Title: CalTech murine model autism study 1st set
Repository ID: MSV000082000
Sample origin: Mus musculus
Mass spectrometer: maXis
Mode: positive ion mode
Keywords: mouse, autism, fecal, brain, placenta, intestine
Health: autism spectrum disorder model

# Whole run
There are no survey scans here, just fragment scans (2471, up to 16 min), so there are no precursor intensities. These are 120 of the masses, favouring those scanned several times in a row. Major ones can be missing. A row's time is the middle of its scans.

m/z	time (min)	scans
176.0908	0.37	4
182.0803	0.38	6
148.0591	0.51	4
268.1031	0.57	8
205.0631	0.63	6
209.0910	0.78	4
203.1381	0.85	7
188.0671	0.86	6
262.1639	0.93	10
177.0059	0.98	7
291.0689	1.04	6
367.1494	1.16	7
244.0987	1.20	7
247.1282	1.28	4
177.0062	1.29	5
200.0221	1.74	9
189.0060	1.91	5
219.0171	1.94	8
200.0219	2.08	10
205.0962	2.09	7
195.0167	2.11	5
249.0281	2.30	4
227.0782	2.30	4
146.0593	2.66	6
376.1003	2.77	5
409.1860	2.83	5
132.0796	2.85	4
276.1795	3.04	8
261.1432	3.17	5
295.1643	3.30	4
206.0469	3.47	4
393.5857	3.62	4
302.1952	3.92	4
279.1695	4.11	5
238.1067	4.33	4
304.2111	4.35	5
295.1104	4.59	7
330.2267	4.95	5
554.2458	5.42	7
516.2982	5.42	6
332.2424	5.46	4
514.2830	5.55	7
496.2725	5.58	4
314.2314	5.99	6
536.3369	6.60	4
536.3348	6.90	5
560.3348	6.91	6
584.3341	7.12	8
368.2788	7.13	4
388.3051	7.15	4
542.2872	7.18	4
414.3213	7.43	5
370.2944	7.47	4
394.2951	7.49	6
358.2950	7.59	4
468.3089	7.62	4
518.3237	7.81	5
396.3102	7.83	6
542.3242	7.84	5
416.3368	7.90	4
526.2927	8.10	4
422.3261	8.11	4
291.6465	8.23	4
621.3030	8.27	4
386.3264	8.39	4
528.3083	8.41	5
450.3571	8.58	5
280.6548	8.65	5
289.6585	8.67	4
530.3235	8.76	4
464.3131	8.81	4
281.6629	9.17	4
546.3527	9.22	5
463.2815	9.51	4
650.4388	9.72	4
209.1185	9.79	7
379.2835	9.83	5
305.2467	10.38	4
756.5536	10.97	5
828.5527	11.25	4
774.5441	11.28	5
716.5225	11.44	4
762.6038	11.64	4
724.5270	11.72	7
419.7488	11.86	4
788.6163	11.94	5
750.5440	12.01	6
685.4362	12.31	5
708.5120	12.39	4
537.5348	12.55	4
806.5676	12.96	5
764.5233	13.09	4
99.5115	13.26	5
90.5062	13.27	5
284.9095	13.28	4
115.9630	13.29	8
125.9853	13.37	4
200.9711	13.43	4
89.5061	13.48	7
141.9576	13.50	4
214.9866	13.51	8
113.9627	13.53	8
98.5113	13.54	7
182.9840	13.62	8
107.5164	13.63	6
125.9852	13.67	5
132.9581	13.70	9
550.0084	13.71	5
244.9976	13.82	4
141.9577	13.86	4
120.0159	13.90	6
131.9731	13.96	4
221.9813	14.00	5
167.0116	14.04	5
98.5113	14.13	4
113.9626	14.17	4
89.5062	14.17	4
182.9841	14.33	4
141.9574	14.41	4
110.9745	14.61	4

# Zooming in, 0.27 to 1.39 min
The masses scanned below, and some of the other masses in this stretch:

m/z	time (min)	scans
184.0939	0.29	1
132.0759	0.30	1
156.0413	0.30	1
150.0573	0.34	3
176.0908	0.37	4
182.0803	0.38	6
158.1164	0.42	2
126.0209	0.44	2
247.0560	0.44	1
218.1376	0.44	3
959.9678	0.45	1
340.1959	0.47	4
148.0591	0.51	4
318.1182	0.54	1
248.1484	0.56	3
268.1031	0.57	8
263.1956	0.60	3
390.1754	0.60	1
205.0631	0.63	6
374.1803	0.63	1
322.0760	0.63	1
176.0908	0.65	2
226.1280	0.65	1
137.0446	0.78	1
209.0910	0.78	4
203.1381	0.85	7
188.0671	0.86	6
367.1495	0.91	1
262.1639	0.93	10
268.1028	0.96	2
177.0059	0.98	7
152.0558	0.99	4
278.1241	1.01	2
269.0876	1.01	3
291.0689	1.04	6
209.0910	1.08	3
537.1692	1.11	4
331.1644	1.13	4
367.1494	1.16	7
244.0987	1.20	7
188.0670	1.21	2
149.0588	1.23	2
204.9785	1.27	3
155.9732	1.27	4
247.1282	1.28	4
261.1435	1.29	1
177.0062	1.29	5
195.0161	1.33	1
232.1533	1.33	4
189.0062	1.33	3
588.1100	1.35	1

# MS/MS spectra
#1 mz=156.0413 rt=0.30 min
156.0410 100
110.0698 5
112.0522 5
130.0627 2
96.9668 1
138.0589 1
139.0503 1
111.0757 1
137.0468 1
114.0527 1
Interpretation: Losses from the precursor: CO2 to 112.0522, C3H9N to 96.9668. No confident formula. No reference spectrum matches.

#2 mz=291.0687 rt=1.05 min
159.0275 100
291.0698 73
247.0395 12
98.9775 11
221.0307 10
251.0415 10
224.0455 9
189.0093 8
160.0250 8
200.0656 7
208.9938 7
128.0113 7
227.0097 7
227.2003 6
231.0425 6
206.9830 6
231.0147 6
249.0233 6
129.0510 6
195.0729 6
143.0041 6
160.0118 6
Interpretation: [M+Na]+ of C10H12N4O5; best candidate, uncertain: Inosine, O=c1nc[nH]c2c1ncn2C1OC(CO)C(O)C1O. Confidence 0.69. Likely class: Purine nucleosides. A better scan would help confirm this.
Structure candidates for C10H12N4O5 [M+Na]+, most likely first:
  Inosine, O=c1nc[nH]c2c1ncn2C1OC(CO)C(O)C1O, p=69%
  Allopurinol riboside, OCC1OC(n2ncc3c(O)ncnc32)C(O)C1O, p=4%
  none of these, p=27%
Peak formulas, by exact mass:
  143.0041 = C2H4N2NaO4+
  195.0729 = C7H12N2NaO3+ (C3N2O2 lost)
  200.0656 = C7H10N3O4+ (C3H2NNaO lost)
  291.0698 = precursor

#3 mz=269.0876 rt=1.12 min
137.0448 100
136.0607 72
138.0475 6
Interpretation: Comes out with scan 2, and together they fit one molecule, C10H12N4O5, as [M+Na]+ there and [M+H]+ here. Best structure, with high confidence: Inosine, O=c1nc[nH]c2c1ncn2C1OC(CO)C(O)C1O (C10H12N4O5, [M+H]+). Confidence 0.91.
Structure candidates for C10H12N4O5 [M+H]+, most likely first:
  Inosine, O=c1nc[nH]c2c1ncn2C1OC(CO)C(O)C1O, p=91%
  none of these, p=9%
Peak formulas, by exact mass:
  137.0448 = C5H5N4O+ from *n1cnc2c(=O)nc[nH]c21

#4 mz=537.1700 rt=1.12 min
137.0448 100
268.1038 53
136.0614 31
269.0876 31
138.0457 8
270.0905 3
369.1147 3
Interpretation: Comes out with scan 2, and together they fit one molecule, C10H12N4O5, as [M+Na]+ there and [2M+H]+ here. The ion is then C20H25N8O10+.
Peak formulas, by exact mass:
  136.0614 = C5H6N5+
  137.0448 = C5H5N4O+

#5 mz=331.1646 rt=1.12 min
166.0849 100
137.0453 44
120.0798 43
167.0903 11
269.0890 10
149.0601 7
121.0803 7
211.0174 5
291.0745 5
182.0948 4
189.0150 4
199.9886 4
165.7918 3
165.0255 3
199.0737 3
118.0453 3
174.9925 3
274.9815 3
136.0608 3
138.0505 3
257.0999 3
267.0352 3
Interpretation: Composition C18H23N2O4+; not identified further. Confidence 1.00. Likely class: Carboxylic acids and derivatives.
Peak formulas, by exact mass:
  120.0798 = C8H10N+
  137.0453 = C7H7NO2+•
  166.0849 = C9H12NO2+
  269.0890 = C15H13N2O3+

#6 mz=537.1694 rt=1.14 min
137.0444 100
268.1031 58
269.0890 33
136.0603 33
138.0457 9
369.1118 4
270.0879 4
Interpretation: Elutes with scan 2, and together they fit one molecule, C10H12N4O5, as [M+Na]+ there and [2M+H]+ here. So this ion is probably C20H25N8O10+.
Peak formulas, by exact mass:
  268.1031 = C10H14N5O4+
  369.1118 = C13H17N6O7+

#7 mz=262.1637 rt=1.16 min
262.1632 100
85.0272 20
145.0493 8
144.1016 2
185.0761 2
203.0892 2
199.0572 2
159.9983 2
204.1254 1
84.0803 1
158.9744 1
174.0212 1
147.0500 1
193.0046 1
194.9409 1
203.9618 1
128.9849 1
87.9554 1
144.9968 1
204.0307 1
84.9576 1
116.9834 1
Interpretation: Lipid: CAR 5:0;O (C12H23NO5, [M+H]+).
Peak formulas, by exact mass:
  84.0803 = C5H10N+
  85.0272 = C4H5O2+
  144.1016 = C7H14NO2+
  145.0493 = C6H9O4+
  203.0892 = C9H15O5+ (C3H9N lost)
  262.1632 = precursor

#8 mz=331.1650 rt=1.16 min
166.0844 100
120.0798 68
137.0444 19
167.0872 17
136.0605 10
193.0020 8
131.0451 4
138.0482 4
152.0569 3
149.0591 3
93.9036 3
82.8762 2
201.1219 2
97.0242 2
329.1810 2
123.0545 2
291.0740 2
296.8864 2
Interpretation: Composition C18H23N2O4+; not identified further. Confidence 1.00.
Peak formulas, by exact mass:
  120.0798 = C8H10N+
  131.0451 = C4H7N2O3+
  136.0605 = C4H10NO4+
  166.0844 = C9H12NO2+

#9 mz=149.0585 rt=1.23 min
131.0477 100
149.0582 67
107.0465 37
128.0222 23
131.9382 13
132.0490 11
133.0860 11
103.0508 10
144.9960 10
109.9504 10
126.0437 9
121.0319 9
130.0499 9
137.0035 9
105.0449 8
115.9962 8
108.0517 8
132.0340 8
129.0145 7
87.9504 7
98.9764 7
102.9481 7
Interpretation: Tentative composition C9H9O2+.

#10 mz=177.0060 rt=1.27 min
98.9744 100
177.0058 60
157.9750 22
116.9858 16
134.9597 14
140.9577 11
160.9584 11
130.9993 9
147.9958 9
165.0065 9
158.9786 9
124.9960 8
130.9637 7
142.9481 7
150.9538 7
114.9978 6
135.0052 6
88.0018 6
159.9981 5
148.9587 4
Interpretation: Losses from the precursor: C3H6 to 134.9597. Tentative formulas, best first: C5H6ClN2O3+ 0.09. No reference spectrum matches.

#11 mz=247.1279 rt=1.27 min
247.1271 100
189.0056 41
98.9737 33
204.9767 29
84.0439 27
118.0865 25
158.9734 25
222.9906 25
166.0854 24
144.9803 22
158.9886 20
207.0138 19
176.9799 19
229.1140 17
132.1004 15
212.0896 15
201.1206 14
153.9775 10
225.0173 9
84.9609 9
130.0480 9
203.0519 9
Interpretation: Losses from the precursor: H2O + NH3 to 212.0896, CH2O2 to 201.1206. Small ions: 118.0865 C5H12NO2+, 84.0439 C4H6NO+. Possible markers: 84.0439 (glutamate or glutamine fragment). No confident formula. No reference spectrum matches.

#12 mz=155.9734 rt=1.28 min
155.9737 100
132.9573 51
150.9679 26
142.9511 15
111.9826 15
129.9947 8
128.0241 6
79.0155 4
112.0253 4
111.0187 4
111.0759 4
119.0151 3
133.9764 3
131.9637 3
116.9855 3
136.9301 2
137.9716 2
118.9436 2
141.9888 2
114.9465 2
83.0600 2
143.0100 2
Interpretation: Reads as inorganic or metal-containing ion. Confidence 0.80.

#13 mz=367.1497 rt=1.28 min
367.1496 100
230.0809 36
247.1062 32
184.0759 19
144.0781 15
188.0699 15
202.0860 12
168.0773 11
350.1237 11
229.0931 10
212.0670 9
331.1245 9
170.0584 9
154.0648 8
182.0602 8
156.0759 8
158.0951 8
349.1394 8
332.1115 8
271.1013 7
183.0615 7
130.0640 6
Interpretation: The ion at 184.0759 would be the monomer if this is a proton-bound dimer. Losses from the precursor: H2O to 349.1394, H2O + NH3 to 332.1115. Small ions: 158.0951 C11H12N+, 130.0640 C9H8N+. Possible markers: 130.0640 (indole methylene). No confident formula. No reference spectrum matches.

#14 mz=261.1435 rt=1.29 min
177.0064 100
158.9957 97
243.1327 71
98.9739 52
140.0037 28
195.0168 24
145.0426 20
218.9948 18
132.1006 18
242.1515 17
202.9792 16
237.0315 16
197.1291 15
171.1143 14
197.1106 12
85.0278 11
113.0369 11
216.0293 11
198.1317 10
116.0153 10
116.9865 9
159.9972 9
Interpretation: Composition C11H21N2O5+; not identified further. This ion alone may not settle the call. Some main peaks are unassigned, so the spectrum may be mixed.

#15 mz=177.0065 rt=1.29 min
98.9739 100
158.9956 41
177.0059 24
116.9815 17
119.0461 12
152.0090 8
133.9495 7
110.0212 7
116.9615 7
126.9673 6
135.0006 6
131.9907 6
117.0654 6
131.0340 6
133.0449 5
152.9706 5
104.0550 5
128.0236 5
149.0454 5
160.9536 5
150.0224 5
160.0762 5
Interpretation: Reads as inorganic or metal-containing ion. Confidence 0.80.

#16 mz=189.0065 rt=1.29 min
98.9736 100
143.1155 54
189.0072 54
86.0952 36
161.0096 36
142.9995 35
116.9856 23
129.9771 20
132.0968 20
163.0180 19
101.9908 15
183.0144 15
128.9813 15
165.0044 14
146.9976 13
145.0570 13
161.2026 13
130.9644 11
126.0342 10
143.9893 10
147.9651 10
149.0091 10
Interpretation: Losses from the precursor: CH2O2 to 142.9995. No confident formula. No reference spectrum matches.

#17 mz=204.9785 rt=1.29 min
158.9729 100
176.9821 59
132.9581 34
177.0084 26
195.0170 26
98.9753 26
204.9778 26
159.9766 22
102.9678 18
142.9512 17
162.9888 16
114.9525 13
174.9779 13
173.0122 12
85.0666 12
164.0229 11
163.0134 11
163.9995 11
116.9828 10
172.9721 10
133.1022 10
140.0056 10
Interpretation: Reads as inorganic or metal-containing ion. A better scan would help confirm this. Confidence 0.75.

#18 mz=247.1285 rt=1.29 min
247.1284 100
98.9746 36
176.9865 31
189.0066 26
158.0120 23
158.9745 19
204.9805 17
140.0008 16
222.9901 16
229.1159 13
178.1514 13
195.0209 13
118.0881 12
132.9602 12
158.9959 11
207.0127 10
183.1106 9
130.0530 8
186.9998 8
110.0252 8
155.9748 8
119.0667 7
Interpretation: Tentative composition C10H19N2O5+. The call may need more than this one scan. Some main peaks are unassigned, so the spectrum may be mixed.

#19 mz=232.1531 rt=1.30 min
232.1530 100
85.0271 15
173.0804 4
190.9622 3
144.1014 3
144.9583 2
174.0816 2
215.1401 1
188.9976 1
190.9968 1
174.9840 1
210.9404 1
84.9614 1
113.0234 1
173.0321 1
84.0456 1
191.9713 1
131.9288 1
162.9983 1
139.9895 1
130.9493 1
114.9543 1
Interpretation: CAR 4:0, C11H21NO4, [M+H]+; acylcarnitine by its class-specific fragments.
Peak formulas, by exact mass:
  85.0271 = C4H5O2+
  113.0234 = C5H5O3+
  144.1014 = C7H14NO2+ (C4H8O2 lost)
  173.0804 = C8H13O4+ (C3H9N lost)
  232.1530 = precursor

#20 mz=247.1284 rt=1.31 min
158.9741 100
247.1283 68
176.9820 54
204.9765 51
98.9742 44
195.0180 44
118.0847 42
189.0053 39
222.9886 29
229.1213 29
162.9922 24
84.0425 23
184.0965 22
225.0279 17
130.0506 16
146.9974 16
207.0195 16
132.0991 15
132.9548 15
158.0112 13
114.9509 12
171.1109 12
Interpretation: Losses from the precursor: C5H7NO3 to 118.0847. Small ions: 118.0847 C5H12NO2+. No confident formula. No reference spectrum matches.

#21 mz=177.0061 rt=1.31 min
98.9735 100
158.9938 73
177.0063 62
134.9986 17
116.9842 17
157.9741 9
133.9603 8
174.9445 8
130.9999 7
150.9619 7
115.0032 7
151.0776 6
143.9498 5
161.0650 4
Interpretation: Reads as inorganic or metal-containing ion. Confidence 0.80.

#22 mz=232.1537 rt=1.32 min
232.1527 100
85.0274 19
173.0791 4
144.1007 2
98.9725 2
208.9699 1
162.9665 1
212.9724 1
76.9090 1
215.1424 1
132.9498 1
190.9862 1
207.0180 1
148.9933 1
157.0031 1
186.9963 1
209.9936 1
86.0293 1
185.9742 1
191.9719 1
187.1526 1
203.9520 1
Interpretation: Fragments are those of a acylcarnitine. Mass fits CAR 4:0, C11H21NO4, as [M+H]+. Branching and the place of the chain on the backbone are not determined.
Peak formulas, by exact mass:
  85.0274 = C4H5O2+
  144.1007 = C7H14NO2+ (C4H8O2 lost)
  173.0791 = C8H13O4+ (C3H9N lost)
  232.1527 = precursor

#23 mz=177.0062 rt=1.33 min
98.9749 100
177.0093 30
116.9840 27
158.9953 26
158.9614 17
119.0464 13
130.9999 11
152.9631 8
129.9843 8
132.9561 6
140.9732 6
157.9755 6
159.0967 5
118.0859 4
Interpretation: Reads as inorganic or metal-containing ion. Confidence 0.80.

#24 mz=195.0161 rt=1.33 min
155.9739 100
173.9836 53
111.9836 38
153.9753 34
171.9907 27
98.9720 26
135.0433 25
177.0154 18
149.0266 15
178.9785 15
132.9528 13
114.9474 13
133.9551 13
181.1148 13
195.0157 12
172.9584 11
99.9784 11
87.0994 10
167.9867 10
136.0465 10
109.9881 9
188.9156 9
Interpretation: Reads as inorganic or metal-containing ion. A better scan would help confirm this. Confidence 0.77.

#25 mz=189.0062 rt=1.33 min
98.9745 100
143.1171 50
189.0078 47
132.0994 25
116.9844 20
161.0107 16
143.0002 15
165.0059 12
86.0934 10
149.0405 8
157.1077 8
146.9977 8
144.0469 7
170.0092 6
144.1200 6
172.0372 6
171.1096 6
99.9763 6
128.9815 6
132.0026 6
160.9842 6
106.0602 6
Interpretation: Likely calcium adduct ion: CaC5H9O5+. Confidence 0.59.

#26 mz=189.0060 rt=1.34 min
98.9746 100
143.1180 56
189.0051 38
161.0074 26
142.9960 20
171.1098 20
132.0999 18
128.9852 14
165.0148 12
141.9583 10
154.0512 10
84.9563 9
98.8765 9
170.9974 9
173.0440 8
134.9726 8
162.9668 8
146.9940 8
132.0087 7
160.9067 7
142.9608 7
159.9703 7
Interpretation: Losses from the precursor: C2H4O2 to 128.9852. No confident formula. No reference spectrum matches.

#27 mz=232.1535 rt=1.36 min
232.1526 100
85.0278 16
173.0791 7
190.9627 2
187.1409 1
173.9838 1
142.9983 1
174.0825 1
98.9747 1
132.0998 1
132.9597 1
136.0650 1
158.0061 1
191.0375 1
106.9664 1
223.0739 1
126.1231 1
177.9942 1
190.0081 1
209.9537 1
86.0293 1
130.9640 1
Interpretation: Lipid: CAR 4:0 (C11H21NO4, [M+H]+).
Peak formulas, by exact mass:
  85.0278 = C4H5O2+
  132.0998 = C6H14NO2+
  173.0791 = C8H13O4+ (C3H9N lost)
  232.1526 = precursor

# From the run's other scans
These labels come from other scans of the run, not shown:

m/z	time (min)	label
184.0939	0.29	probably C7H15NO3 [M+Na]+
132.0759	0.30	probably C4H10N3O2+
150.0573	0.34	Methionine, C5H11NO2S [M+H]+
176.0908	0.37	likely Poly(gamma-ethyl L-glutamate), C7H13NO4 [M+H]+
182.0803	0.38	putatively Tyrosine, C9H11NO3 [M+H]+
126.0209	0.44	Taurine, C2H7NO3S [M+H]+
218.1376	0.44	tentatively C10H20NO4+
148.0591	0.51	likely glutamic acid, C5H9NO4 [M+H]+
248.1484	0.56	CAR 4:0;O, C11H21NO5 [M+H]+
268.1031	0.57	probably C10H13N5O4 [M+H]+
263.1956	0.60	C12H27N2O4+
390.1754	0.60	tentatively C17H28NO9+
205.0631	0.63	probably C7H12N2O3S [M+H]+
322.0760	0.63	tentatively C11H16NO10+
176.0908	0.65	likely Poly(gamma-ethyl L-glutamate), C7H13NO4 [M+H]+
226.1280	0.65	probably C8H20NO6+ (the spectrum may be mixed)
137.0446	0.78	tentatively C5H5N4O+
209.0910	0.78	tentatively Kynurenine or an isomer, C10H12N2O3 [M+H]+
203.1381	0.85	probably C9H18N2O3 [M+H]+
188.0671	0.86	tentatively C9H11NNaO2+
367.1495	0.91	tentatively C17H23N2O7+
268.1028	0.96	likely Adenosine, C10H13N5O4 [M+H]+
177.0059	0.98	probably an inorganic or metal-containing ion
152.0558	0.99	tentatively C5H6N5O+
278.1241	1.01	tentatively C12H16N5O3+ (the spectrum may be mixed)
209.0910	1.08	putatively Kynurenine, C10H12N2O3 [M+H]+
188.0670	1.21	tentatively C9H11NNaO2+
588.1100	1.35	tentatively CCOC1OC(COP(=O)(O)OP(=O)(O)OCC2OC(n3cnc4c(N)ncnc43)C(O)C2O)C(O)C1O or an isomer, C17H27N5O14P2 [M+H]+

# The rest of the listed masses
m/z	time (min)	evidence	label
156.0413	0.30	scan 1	unknown
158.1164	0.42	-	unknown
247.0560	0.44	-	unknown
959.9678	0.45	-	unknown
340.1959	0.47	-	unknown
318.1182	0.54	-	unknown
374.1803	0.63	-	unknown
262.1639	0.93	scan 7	CAR 5:0;O, C12H23NO5 [M+H]+
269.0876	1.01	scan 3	Inosine, C10H12N4O5 [M+H]+
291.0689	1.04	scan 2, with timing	probably [M+Na]+ of the molecule that gives 269.0876 (Inosine)
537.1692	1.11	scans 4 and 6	C20H25N8O10+
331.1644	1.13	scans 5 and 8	C18H23N2O4+
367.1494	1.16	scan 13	unknown
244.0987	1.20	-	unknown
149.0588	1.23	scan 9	tentatively C9H9O2+
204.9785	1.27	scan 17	probably an inorganic or metal-containing ion
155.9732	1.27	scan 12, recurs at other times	probably an inorganic or metal-containing ion (perhaps background, or a peak's tail)
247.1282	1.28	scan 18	tentatively C10H19N2O5+ (the spectrum may be mixed)
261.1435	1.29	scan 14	probably C11H21N2O5+ (the spectrum may be mixed)
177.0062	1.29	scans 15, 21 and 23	probably an inorganic or metal-containing ion
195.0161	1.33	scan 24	probably an inorganic or metal-containing ion
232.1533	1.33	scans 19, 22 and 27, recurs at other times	CAR 4:0, C11H21NO4 [M+H]+ (perhaps background, or a peak's tail)
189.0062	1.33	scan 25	probably a calcium adduct ion

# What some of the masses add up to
- At 1.01 min, 2 masses probably come from one molecule, Inosine (C10H12N4O5): 269.0876 [M+H]+ and 291.0689 [M+Na]+.